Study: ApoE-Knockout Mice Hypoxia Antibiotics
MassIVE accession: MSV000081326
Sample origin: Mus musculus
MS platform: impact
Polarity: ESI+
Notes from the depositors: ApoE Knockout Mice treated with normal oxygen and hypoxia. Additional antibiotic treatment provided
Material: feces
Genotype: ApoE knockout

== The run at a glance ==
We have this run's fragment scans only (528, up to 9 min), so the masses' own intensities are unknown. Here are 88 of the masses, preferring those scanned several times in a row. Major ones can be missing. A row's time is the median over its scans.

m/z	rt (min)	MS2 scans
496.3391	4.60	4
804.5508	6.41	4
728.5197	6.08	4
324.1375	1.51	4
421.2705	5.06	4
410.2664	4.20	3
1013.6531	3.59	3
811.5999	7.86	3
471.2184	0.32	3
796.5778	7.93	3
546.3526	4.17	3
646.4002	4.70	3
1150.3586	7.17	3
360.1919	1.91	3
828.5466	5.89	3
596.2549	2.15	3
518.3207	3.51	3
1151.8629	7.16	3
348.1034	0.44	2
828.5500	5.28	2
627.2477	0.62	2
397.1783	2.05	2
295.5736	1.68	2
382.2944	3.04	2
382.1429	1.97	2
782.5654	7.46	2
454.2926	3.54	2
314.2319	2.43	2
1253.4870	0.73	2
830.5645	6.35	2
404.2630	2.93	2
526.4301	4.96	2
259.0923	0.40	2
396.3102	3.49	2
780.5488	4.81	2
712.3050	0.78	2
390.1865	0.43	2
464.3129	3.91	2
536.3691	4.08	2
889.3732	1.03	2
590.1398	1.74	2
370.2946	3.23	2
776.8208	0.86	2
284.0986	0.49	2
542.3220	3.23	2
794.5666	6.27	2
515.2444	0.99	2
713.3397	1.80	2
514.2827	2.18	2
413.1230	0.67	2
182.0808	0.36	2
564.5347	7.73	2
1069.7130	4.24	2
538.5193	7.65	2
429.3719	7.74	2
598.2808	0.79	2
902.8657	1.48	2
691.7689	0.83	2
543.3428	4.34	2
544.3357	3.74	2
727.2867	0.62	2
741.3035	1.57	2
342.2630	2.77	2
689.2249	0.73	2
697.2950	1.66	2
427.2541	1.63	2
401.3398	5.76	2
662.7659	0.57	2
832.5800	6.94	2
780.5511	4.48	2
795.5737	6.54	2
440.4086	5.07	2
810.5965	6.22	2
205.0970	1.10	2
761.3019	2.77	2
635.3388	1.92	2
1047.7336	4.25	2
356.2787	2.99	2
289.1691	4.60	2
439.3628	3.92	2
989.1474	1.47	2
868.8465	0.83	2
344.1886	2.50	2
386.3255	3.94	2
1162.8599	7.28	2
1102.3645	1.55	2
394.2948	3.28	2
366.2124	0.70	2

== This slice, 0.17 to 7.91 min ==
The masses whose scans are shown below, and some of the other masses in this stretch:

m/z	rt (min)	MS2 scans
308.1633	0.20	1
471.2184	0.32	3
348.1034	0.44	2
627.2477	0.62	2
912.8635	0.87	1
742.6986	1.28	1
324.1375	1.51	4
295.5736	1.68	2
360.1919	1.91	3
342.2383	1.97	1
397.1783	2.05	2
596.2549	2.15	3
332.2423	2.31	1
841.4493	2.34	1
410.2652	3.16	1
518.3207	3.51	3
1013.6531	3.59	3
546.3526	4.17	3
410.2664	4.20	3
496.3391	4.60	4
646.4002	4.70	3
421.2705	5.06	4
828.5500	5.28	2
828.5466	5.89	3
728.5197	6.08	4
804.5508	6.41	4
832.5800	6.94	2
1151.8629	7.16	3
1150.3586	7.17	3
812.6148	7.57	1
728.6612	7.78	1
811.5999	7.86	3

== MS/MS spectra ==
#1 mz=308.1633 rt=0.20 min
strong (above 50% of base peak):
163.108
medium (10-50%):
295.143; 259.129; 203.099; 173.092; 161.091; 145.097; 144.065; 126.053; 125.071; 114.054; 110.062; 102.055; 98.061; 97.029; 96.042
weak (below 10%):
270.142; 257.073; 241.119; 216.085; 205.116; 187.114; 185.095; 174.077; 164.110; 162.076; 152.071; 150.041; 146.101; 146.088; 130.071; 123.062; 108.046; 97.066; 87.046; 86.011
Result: By mass alone: 173.092 C7H13N2O3+, 161.091 C6H13N2O3+, 144.065 C6H10NO3+, 114.054 C5H8NO2+, 97.029 C5H5O2+. Ranked ion formulas (unconfirmed): C12H26N3O4S+, score 0.10. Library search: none.

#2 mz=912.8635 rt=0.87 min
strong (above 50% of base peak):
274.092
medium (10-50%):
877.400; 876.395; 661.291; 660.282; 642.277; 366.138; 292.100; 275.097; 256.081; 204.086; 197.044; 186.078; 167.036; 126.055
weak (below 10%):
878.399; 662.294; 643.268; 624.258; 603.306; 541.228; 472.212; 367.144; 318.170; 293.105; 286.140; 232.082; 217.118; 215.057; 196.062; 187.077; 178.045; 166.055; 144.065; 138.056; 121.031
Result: By mass alone: 144.065 C6H10NO3+, 126.055 C6H8NO2+. No formula scored well. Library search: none.

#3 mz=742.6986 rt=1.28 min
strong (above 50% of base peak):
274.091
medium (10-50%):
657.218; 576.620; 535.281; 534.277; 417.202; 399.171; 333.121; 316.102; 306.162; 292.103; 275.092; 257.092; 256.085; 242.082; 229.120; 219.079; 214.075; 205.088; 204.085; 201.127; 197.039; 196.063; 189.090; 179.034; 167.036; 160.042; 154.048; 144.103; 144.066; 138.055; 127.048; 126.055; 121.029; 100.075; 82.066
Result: By mass alone: 144.066 C6H10NO3+, 138.055 C7H8NO2+. No formula scored well. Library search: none.

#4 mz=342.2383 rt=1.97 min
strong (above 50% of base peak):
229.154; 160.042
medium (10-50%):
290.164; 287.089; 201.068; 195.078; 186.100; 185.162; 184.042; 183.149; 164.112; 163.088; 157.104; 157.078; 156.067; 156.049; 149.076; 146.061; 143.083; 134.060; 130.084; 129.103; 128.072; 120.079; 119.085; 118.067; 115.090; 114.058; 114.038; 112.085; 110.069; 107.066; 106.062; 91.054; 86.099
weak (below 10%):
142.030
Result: By mass alone: 119.085 C9H11+, 91.054 C7H7+. No formula scored well. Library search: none.

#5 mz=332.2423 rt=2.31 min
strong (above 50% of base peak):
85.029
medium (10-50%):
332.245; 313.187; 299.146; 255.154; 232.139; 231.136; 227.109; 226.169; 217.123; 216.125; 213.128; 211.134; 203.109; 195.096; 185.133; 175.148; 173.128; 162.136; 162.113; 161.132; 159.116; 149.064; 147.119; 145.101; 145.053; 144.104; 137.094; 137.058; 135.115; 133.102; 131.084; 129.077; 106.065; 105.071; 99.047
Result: Fragments: 162.113 C7H16NO3+, 161.132 C12H17+, 159.116 C12H15+, 106.065 C7H8N+, 105.071 C8H9+, 85.029 C4H5O2+. Best ion formula, uncertain: C17H34NO5+.

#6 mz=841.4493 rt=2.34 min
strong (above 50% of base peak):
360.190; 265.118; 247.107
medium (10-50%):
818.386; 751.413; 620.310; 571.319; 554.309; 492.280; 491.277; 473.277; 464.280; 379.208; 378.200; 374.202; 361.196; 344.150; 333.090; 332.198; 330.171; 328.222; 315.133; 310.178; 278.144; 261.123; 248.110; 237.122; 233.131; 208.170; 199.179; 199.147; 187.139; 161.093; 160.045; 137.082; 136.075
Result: No formula scored well. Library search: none.

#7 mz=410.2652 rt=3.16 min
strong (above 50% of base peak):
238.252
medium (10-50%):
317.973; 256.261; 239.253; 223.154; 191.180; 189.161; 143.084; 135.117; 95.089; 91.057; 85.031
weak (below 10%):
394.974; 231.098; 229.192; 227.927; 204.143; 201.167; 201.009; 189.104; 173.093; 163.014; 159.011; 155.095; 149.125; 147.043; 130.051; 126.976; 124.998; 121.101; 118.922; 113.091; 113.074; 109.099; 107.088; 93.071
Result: By mass alone: 135.117 C10H15+, 130.051 C5H8NO3+, 121.101 C9H13+. No formula scored well. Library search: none.

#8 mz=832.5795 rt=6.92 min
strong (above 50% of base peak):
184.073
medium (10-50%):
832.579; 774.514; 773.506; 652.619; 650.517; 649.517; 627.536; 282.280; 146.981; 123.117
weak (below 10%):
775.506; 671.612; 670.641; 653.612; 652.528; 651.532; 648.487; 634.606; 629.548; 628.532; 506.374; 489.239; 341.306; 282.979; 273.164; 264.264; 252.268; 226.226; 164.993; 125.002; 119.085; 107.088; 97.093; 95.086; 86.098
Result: Mass differences fit C3H9N to 773.506. Peaks explained: 773.506 C43H75NaO8P+, 282.280 C18H36NO+, 146.981 C2H5NaO4P+, 123.117 C9H15+. Best ion formula, uncertain: C46H84NNaO8P+. (p = 0.61)

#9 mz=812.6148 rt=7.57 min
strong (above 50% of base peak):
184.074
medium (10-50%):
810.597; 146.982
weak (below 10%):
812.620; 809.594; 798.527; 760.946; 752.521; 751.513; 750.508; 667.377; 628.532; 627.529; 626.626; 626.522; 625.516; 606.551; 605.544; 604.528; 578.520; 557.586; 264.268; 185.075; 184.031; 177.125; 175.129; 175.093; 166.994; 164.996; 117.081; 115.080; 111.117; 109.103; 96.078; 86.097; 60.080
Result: C46H87NO8P+; most likely C46H86NO8P as [M+H]+. No structure assigned. (p = 0.98) Class: Glycerophospholipids.

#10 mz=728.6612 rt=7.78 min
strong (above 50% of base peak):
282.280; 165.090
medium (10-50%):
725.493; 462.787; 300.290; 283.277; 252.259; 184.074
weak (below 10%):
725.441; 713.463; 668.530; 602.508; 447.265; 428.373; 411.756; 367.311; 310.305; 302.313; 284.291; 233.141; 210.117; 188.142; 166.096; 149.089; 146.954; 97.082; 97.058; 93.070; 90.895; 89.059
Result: By mass alone: 93.070 C7H9+, 89.059 C4H9O2+. No formula scored well. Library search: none.

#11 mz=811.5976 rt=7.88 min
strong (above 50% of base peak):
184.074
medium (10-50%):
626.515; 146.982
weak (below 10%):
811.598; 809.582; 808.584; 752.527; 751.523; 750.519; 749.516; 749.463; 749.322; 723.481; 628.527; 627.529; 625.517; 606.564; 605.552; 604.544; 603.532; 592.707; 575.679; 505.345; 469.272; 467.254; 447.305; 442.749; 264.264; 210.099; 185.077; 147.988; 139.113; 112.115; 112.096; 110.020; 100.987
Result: Tentatively the lipid PC 38:4 (C46H84NO8P, [M+H]+). The selected precursor is its M+1 isotope peak. (p = 0.63)

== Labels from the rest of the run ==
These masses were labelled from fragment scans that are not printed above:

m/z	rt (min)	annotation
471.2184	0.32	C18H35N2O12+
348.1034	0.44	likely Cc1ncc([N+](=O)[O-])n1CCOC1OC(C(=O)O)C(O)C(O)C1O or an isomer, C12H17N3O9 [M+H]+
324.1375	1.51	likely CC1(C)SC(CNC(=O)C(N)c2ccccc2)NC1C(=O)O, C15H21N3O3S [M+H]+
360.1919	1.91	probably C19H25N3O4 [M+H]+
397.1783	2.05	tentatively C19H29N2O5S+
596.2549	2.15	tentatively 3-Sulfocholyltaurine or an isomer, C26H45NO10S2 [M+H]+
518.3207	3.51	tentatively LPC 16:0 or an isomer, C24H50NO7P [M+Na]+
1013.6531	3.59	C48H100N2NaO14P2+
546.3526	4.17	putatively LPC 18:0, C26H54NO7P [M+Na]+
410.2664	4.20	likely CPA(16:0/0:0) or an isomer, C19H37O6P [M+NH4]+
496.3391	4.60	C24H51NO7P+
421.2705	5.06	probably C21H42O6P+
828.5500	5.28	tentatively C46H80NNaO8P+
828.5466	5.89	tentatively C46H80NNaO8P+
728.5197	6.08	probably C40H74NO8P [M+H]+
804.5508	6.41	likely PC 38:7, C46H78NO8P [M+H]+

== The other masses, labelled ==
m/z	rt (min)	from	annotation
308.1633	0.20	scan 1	unknown
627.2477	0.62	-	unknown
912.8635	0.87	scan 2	unknown
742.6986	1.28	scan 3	unknown
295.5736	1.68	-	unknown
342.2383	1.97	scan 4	unknown
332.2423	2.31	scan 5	tentatively C17H34NO5+
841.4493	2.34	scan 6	unknown
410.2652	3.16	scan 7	unknown
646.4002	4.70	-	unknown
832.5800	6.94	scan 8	tentatively C46H84NNaO8P+
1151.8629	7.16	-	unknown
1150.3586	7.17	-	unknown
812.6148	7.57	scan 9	probably C46H86NO8P [M+H]+
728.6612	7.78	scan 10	unknown
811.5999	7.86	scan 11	perhaps an isotope peak of C46H85NO8P+